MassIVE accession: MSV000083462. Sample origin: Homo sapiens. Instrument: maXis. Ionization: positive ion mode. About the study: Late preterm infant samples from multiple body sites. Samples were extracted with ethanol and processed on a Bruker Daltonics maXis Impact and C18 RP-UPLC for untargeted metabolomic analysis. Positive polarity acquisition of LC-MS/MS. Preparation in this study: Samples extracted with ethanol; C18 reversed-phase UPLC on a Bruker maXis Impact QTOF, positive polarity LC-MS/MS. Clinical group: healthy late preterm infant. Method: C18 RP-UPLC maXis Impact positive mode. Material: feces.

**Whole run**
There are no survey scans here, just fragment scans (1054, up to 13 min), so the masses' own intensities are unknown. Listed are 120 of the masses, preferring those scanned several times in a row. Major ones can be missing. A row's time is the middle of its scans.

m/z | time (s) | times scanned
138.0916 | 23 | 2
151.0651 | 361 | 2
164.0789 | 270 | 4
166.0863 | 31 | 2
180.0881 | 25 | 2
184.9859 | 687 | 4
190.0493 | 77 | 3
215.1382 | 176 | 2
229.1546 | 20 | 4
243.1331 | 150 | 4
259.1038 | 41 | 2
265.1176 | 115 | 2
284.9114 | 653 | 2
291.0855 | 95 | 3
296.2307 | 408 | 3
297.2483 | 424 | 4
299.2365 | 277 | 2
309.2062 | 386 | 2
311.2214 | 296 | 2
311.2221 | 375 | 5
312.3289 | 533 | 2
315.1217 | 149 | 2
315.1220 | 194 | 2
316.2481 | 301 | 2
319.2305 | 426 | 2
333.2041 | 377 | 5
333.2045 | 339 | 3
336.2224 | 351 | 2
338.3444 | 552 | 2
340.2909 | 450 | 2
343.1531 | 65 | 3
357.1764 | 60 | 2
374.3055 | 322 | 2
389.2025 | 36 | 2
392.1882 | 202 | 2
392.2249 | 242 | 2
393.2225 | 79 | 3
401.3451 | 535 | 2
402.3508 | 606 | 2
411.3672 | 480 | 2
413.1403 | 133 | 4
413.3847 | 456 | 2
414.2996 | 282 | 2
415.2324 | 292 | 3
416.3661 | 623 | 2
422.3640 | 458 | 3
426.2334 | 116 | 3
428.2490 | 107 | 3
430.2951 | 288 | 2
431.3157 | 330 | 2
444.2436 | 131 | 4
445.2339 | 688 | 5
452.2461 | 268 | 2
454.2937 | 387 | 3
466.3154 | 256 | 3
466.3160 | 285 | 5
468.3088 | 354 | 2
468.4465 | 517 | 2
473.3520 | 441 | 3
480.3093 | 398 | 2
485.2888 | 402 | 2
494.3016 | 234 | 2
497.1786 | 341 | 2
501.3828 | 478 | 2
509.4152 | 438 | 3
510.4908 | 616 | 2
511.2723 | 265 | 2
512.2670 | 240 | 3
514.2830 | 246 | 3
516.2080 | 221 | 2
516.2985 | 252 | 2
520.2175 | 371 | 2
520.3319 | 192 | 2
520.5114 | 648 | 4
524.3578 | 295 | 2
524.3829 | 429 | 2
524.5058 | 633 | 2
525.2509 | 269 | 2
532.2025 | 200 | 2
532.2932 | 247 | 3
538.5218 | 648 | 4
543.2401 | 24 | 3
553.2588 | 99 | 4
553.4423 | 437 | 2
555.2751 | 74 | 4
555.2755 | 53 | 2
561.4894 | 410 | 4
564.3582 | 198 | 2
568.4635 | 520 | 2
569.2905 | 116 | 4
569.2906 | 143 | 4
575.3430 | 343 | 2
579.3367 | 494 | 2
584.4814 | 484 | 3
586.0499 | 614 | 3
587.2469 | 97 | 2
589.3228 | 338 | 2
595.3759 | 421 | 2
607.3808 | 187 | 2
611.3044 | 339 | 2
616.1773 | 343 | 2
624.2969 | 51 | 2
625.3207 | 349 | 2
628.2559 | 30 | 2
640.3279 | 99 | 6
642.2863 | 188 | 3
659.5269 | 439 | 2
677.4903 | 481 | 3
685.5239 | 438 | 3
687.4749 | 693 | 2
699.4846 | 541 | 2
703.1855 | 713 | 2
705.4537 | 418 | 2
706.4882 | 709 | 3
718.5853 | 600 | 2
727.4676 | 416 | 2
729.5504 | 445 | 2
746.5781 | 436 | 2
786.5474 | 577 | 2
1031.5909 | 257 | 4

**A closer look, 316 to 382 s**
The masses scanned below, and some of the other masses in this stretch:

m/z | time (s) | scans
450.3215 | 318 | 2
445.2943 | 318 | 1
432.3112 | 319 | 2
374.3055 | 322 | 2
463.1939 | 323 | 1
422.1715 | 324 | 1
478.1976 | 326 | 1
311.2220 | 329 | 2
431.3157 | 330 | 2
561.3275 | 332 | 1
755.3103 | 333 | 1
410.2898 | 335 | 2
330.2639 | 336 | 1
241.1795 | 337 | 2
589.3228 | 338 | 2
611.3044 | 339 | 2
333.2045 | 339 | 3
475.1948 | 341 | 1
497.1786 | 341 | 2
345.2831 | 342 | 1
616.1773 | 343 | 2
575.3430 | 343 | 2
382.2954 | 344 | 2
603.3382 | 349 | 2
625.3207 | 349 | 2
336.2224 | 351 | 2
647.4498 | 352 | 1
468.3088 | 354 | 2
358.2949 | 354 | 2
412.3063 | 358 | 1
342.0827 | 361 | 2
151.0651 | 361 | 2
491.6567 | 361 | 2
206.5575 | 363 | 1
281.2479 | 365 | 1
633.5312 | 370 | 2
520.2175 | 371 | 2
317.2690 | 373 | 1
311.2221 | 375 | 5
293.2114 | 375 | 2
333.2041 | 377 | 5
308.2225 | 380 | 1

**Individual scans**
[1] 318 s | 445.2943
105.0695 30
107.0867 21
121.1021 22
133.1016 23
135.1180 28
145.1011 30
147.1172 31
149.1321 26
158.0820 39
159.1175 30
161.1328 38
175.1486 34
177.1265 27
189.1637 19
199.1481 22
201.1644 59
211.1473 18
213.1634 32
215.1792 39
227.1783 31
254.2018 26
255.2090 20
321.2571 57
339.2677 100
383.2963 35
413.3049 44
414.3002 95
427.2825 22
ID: Precursor loses H2O to 427.2825. Low-mass fragments fit 161.1328 C12H17+, 159.1175 C12H15+, 147.1172 C11H15+, 135.1180 C10H15+, 133.1016 C10H13+, 121.1021 C9H13+, 107.0867 C8H11+.

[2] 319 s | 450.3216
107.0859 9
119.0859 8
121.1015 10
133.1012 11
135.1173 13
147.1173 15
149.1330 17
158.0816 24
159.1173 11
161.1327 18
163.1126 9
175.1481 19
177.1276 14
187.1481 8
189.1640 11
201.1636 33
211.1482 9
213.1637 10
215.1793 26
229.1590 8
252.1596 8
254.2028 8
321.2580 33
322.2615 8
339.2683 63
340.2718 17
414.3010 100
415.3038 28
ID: Neutral formula C26H43NO5 ([M+H]+); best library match Glycoursodeoxycholic acid, SMILES CC12CCC3C(C(O)CC4CC(O)CCC43C)C1CCC2C(C)CCC(=O)NCC(=O)O. Could also be glycodeoxycholic acid (CC(CCC(=O)NCC(=O)O)C1CCC2C3CCC4CC(O)CCC4(C)C3CC(O)C12C).
Fragment ions:
  414.3010: C26H40NO3+ (2 H2O lost)
  339.2683: C24H35O+
  321.2580: C24H33+
  252.1596: C14H22NO3+
  229.1590: C16H21O+
  215.1793: C16H23+
  213.1637: C16H21+
  211.1482: C16H19+
  201.1636: C15H21+
  189.1640: C14H21+
  187.1481: C14H19+
  177.1276: C12H17O+
  175.1481: C13H19+
  163.1126: C11H15O+
  161.1327: C12H17+
  159.1173: C12H15+
  158.0816: C7H12NO3+
  149.1330: C11H17+
  147.1173: C11H15+
  135.1173: C10H15+
  133.1012: C10H13+
  121.1015: C9H13+
  119.0859: C9H11+
  107.0859: C8H11+

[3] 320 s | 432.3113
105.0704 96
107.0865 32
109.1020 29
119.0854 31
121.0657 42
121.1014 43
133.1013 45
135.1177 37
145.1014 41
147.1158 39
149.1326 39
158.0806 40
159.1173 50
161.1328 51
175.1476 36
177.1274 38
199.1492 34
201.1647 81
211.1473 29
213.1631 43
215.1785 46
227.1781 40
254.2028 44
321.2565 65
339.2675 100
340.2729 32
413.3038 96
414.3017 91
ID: Glycoursodeoxycholic acid, CC(CCC(=O)NCC(=O)O)C1CCC2C3C(O)CC4CC(O)CCC4(C)C3CCC12C or a close isomer (C26H43NO5, [M+H-H2O]+). (p = 0.93). Likely class: Steroids and steroid derivatives.
Possible structures (probability):
  Glycoursodeoxycholic acid, CC(CCC(=O)NCC(=O)O)C1CCC2C3C(O)CC4CC(O)CCC4(C)C3CCC12C as [M+H-H2O]+: 0.48
  CC(CCC(=O)NCC(=O)O)C1CCC2C3CC=C4CC(O)CCC4(C)C3CCC12C as [M+H]+: 0.06
  something else: 0.46
Fragment ions:
  414.3017: C26H40NO3+ (H2O lost)
  339.2675: C24H35O+ (C2H7NO3 lost)
  321.2565: C24H33+
  227.1781: C17H23+
  215.1785: C16H23+
  213.1631: C16H21+
  211.1473: C16H19+
  201.1647: C15H21+
  199.1492: C15H19+
  177.1274: C12H17O+
  175.1476: C13H19+
  161.1328: C12H17+
  159.1173: C12H15+
  158.0806: C7H12NO3+
  149.1326: C11H17+
  147.1158: C11H15+
  145.1014: C11H13+
  135.1177: C10H15+
  133.1013: C10H13+
  121.1014: C9H13+
  121.0657: C8H9O+
  119.0854: C9H11+
  109.1020: C8H13+
  107.0865: C8H11+
  105.0704: C8H9+

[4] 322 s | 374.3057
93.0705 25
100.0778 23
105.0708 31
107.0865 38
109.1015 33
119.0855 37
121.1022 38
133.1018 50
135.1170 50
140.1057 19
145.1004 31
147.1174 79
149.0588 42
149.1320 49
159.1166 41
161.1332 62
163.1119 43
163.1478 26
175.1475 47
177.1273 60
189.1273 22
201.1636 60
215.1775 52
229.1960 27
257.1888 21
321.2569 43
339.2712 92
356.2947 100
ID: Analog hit: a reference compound | CC(CCC(=O)O)C1CCC2C3CCC4C(O)C(O)CCC4(C)C3CCC12C | [M+H-H2O]+ | delta -0.9840 | +HN -O. That gives C24H40NO2+. Likely change: O replaced by NH (such as acid to amide). The scaffold is a hypothesis.
Fragment ions:
  356.2947: C24H38NO+ (H2O lost)
  339.2712: C24H35O+ (H2O + NH3 lost)
  321.2569: C24H33+ (2 H2O + NH3 lost)
  229.1960: C17H25+
  201.1636: C15H21+
  177.1273: C12H17O+
  175.1475: C13H19+
  163.1478: C12H19+
  163.1119: C11H15O+
  161.1332: C12H17+
  159.1166: C12H15+
  149.1320: C11H17+
  147.1174: C11H15+
  145.1004: C11H13+
  135.1170: C10H15+
  133.1018: C10H13+
  121.1022: C9H13+
  119.0855: C9H11+
  109.1015: C8H13+
  107.0865: C8H11+
  105.0708: C8H9+

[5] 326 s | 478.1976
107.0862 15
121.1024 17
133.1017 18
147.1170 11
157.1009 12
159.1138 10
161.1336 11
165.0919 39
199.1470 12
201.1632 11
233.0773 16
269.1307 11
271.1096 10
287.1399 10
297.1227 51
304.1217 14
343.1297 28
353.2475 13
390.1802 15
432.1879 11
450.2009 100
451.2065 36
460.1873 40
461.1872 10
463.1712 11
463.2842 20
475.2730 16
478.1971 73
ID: Tentative composition C26H28N3O6+. (p = 0.80).
Fragment ions:
  478.1971: C26H28N3O6+ precursor
  460.1873: C26H26N3O5+ (H2O lost)
  450.2009: C25H28N3O5+ (CO lost)
  390.1802: C23H24N3O3+ (C3H4O3 lost)
  343.1297: C18H19N2O5+
  297.1227: C17H17N2O3+
  287.1399: C16H19N2O3+
  271.1096: C15H15N2O3+
  233.0773: C8H13N2O6+
  201.1632: C15H21+
  199.1470: C15H19+
  165.0919: C10H13O2+
  161.1336: C12H17+
  159.1138: C7H15N2O2+
  157.1009: C12H13+
  147.1170: C11H15+
  133.1017: C10H13+
  121.1024: C9H13+
  107.0862: C8H11+

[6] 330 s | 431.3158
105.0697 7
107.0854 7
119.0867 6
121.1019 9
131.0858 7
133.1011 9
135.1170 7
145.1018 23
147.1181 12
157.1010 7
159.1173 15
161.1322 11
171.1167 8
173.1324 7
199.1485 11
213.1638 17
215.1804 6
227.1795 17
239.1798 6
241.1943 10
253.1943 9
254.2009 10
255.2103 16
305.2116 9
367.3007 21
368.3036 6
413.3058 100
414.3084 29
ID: Level 2: C27H46O6 | [M+H-2H2O]+ | CC(CCCC(CO)C(=O)O)C1CCC2C3C(O)CC4CC(O)CCC4(C)C3CC(O)C12C.
Fragment ions:
  413.3058: C27H41O3+ (H2O lost)
  305.2116: C19H29O3+
  255.2103: C19H27+
  253.1943: C19H25+
  241.1943: C18H25+
  239.1798: C18H23+
  227.1795: C17H23+
  215.1804: C16H23+
  213.1638: C16H21+
  199.1485: C15H19+
  173.1324: C13H17+
  171.1167: C13H15+
  161.1322: C12H17+
  159.1173: C12H15+
  157.1010: C12H13+
  147.1181: C11H15+
  145.1018: C11H13+
  135.1170: C10H15+
  133.1011: C10H13+
  131.0858: C10H11+
  121.1019: C9H13+
  119.0867: C9H11+
  107.0854: C8H11+
  105.0697: C8H9+

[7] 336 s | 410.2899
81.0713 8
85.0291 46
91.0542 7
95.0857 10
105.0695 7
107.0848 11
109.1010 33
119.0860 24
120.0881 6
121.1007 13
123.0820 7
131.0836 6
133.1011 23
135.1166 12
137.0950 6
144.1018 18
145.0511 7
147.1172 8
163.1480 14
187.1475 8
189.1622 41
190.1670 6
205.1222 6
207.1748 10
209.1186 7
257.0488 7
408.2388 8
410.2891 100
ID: [M+H]+ of CAR 16:3;O, C23H39NO5 (rule-based lipid annotation).
Fragment ions:
  410.2891: C23H40NO5+ precursor
  209.1186: C12H17O3+
  207.1748: C14H23O+
  205.1222: C13H17O2+
  187.1475: C14H19+
  163.1480: C12H19+
  147.1172: C11H15+
  145.0511: C6H9O4+
  144.1018: C7H14NO2+
  137.0950: C9H13O+
  135.1166: C10H15+
  133.1011: C10H13+
  123.0820: C8H11O+
  121.1007: C9H13+
  119.0860: C9H11+
  109.1010: C8H13+
  107.0848: C8H11+
  105.0695: C8H9+
  95.0857: C7H11+
  91.0542: C7H7+
  85.0291: C4H5O2+
  81.0713: C6H9+

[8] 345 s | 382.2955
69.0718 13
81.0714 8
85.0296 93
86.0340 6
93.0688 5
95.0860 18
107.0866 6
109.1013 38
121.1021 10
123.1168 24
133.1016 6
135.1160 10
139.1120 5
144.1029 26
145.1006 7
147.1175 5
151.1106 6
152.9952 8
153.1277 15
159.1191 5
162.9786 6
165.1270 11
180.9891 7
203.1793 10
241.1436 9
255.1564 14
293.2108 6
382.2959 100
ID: Composition C22H40NO4+; not identified further. (p = 1.00).
Fragment ions:
  382.2959: C22H40NO4+ precursor
  293.2108: C18H29O3+ (C4H11NO lost)
  241.1436: C13H21O4+
  203.1793: C15H23+
  165.1270: C11H17O+
  153.1277: C10H17O+
  151.1106: C10H15O+
  147.1175: C11H15+
  145.1006: C11H13+
  144.1029: C7H14NO2+
  139.1120: C9H15O+
  135.1160: C10H15+
  133.1016: C10H13+
  123.1168: C9H15+
  121.1021: C9H13+
  109.1013: C8H13+
  107.0866: C8H11+
  95.0860: C7H11+
  93.0688: C7H9+
  85.0296: C4H5O2+
  81.0714: C6H9+

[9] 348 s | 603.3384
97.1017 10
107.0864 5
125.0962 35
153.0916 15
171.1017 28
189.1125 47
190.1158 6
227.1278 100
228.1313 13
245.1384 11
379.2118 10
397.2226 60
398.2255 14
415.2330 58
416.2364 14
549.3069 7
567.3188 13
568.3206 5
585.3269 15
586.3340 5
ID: Tentative composition C30H51O12+.
Fragment ions:
  585.3269: C30H49O11+ (H2O lost)
  567.3188: C30H47O10+ (2 H2O lost)
  549.3069: C30H45O9+ (3 H2O lost)
  415.2330: C21H35O8+
  397.2226: C21H33O7+
  379.2118: C21H31O6+
  245.1384: C12H21O5+
  227.1278: C12H19O4+
  189.1125: C9H17O4+
  171.1017: C9H15O3+
  153.0916: C9H13O2+
  125.0962: C8H13O+
  107.0864: C8H11+
  97.1017: C7H13+

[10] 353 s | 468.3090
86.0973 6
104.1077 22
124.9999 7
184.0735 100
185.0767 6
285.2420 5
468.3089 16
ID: [M+H]+ of LPC 14:0, C22H46NO7P (rule-based lipid annotation). The spectrum gives chain length, not branching or attachment site.
Fragment ions:
  468.3089: C22H47NO7P+ precursor
  285.2420: C17H33O3+
  184.0735: C5H15NO4P+
  124.9999: C2H6O4P+
  104.1077: C5H14NO+
  86.0973: C5H12N+

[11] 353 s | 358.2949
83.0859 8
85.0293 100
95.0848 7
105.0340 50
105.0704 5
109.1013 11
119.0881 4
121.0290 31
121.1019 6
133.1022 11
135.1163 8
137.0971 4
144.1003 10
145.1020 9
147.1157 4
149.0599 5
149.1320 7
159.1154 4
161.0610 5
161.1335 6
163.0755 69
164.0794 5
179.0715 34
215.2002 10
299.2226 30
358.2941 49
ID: Composition C20H40NO4+; not identified further. (p = 0.93).
Fragment ions:
  358.2941: C20H40NO4+ precursor
  299.2226: C17H31O4+ (C3H9N lost)
  215.2002: C13H27O2+
  163.0755: C10H11O2+
  161.1335: C12H17+
  149.1320: C11H17+
  149.0599: C9H9O2+
  147.1157: C11H15+
  145.1020: C11H13+
  137.0971: C9H13O+
  135.1163: C10H15+
  133.1022: C10H13+
  121.1019: C9H13+
  121.0290: C7H5O2+
  109.1013: C8H13+
  105.0704: C8H9+
  105.0340: C7H5O+
  95.0848: C7H11+
  85.0293: C4H5O2+
  83.0859: C6H11+

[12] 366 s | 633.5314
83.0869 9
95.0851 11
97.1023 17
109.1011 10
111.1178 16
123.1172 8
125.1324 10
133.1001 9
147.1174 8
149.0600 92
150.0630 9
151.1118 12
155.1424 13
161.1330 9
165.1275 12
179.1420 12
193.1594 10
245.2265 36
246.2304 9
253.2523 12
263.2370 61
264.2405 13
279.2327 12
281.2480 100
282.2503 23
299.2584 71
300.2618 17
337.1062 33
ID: Composition C36H73O8+; not identified further. (p = 0.99). Likely class: Fatty Acyls.
Fragment ions:
  299.2584: C18H35O3+
  281.2480: C18H33O2+
  279.2327: C18H31O2+
  263.2370: C18H31O+
  253.2523: C17H33O+
  245.2265: C18H29+
  193.1594: C13H21O+
  179.1420: C12H19O+
  165.1275: C11H17O+
  161.1330: C12H17+
  155.1424: C10H19O+
  151.1118: C10H15O+
  149.0600: C9H9O2+
  147.1174: C11H15+
  133.1001: C10H13+
  125.1324: C9H17+
  123.1172: C9H15+
  111.1178: C8H15+
  109.1011: C8H13+
  97.1023: C7H13+
  95.0851: C7H11+
  83.0869: C6H11+

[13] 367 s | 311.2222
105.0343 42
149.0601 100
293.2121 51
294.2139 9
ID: Composition C18H31O4+; not identified further. (p = 0.90).
Fragment ions:
  293.2121: C18H29O3+ (H2O lost)
  149.0601: C9H9O2+
  105.0343: C7H5O+

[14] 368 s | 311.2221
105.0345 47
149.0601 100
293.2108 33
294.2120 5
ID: Composition C18H31O4+; not identified further. (p = 0.90).
Fragment ions:
  293.2108: C18H29O3+ (H2O lost)
  149.0601: C9H9O2+
  105.0345: C7H5O+

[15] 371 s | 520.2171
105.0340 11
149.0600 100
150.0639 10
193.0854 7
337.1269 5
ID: C26H34NO10+; most likely C26H30O10 as [M+NH4]+. No structure assigned. (p = 0.97). Likely class: Benzene and substituted derivatives.
Possible structures for C26H30O10 [M+NH4]+ (probability):
  O=C(CCC(=O)OCCOCCOC(=O)c1ccccc1)OCCOCCOC(=O)c1ccccc1 (in silico): 0.23
  something else: 0.77
Fragment ions:
  337.1269: C17H21O7+
  193.0854: C11H13O3+
  149.0600: C9H9O2+
  105.0340: C7H5O+

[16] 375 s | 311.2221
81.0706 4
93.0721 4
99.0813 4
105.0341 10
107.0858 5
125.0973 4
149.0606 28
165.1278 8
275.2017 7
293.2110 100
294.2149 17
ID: Composition C18H31O4+; not identified further. (p = 0.99).
Fragment ions:
  293.2110: C18H29O3+ (H2O lost)
  275.2017: C18H27O2+ (2 H2O lost)
  165.1278: C11H17O+
  149.0606: C9H9O2+
  125.0973: C8H13O+
  107.0858: C8H11+
  105.0341: C7H5O+
  99.0813: C6H11O+
  81.0706: C6H9+

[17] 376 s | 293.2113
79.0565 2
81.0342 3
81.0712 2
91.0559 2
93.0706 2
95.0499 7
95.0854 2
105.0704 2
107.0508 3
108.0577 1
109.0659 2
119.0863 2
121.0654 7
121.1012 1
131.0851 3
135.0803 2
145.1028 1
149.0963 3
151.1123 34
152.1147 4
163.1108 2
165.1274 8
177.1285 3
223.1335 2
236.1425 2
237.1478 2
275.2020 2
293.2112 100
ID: Composition C18H29O3+; not identified further. (p = 1.00).
Fragment ions:
  293.2112: C18H29O3+ precursor
  275.2020: C18H27O2+ (H2O lost)
  237.1478: C14H21O3+ (C4H8 lost)
  223.1335: C13H19O3+ (C5H10 lost)
  177.1285: C12H17O+
  165.1274: C11H17O+
  163.1108: C11H15O+
  151.1123: C10H15O+
  149.0963: C10H13O+
  145.1028: C11H13+
  135.0803: C9H11O+
  131.0851: C10H11+
  121.1012: C9H13+
  121.0654: C8H9O+
  119.0863: C9H11+
  109.0659: C7H9O+
  107.0508: C7H7O+
  105.0704: C8H9+
  95.0854: C7H11+
  95.0499: C6H7O+
  93.0706: C7H9+
  81.0712: C6H9+
  81.0342: C5H5O+

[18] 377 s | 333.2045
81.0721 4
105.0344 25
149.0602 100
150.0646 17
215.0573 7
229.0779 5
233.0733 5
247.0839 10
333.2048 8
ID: Composition C18H30NaO4+; not identified further. This ion alone may not settle the call. (p = 0.94).
Fragment ions:
  333.2048: C18H30NaO4+ precursor
  149.0602: C9H9O2+
  105.0344: C7H5O+

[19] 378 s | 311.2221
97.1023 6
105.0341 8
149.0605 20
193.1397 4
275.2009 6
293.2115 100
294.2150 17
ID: C18H31O4+; most likely C18H30O4 as [M+H]+. No structure assigned. (p = 0.87).
Fragment ions:
  293.2115: C18H29O3+ (H2O lost)
  275.2009: C18H27O2+ (2 H2O lost)
  149.0605: C9H9O2+
  105.0341: C7H5O+
  97.1023: C7H13+

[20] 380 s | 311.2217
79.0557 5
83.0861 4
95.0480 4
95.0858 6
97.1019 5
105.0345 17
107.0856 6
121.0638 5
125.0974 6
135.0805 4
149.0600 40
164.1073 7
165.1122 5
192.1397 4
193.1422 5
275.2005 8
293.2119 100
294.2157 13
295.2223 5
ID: Composition C18H31O4+; not identified further. (p = 0.90).
Fragment ions:
  293.2119: C18H29O3+ (H2O lost)
  275.2005: C18H27O2+ (2 H2O lost)
  193.1422: C9H21O4+
  165.1122: C7H17O4+
  149.0600: C9H9O2+
  135.0805: C9H11O+
  125.0974: C8H13O+
  121.0638: C8H9O+
  107.0856: C8H11+
  105.0345: C7H5O+
  97.1019: C7H13+
  95.0858: C7H11+
  95.0480: C6H7O+
  83.0861: C6H11+
  79.0557: C6H7+

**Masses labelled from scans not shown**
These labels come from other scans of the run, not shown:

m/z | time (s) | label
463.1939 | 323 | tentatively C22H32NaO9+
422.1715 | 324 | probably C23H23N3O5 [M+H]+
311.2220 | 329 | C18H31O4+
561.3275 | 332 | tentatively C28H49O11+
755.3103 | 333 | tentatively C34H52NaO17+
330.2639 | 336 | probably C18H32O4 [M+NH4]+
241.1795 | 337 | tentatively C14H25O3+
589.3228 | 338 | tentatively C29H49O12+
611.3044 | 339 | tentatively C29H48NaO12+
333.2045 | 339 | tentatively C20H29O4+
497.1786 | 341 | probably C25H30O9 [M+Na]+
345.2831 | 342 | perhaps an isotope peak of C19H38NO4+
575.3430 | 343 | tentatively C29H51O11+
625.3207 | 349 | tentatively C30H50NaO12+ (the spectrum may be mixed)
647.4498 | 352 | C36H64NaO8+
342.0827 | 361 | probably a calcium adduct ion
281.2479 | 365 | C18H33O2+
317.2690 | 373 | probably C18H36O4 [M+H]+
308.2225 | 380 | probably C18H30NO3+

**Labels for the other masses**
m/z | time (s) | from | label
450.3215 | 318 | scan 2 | putatively Glycoursodeoxycholic acid or an isomer, C26H43NO5 [M+H]+
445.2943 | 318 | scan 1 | unlabelled
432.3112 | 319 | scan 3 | Glycoursodeoxycholic acid or an isomer, C26H43NO5 [M+H-H2O]+
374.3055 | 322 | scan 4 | C24H40NO2+
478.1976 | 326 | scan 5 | tentatively C26H28N3O6+
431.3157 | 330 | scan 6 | putatively CC(CCCC(CO)C(=O)O)C1CCC2C3C(O)CC4CC(O)CCC4(C)C3CC(O)C12C, C27H46O6 [M+H-2H2O]+
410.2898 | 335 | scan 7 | CAR 16:3;O, C23H39NO5 [M+H]+
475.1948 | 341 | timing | probably [M+H]+ of the molecule that gives 497.1786 (C25H30O9)
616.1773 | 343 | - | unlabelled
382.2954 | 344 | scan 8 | C22H40NO4+
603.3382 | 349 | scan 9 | tentatively C30H51O12+
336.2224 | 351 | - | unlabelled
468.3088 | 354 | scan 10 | LPC 14:0, C22H46NO7P [M+H]+
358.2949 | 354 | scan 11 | C20H40NO4+
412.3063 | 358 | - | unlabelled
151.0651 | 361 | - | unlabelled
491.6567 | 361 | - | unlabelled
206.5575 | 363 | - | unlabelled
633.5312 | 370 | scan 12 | C36H73O8+
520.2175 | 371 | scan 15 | probably C26H30O10 [M+NH4]+
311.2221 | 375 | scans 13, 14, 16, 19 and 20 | probably C18H30O4 [M+H]+
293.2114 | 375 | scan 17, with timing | probably [M+H-H2O]+ of the molecule that gives 311.2221 (C18H30O4)
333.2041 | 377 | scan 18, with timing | probably [M+Na]+ of the molecule that gives 311.2221 (C18H30O4)

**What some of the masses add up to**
- At 341 s, 2 masses probably come from one molecule, C25H30O9: 497.1786 [M+Na]+ and 475.1948 [M+H]+.
- At 375 s, 3 masses probably come from one molecule, C18H30O4: 311.2221 [M+H]+, 333.2041 [M+Na]+ and 293.2114 [M+H-H2O]+.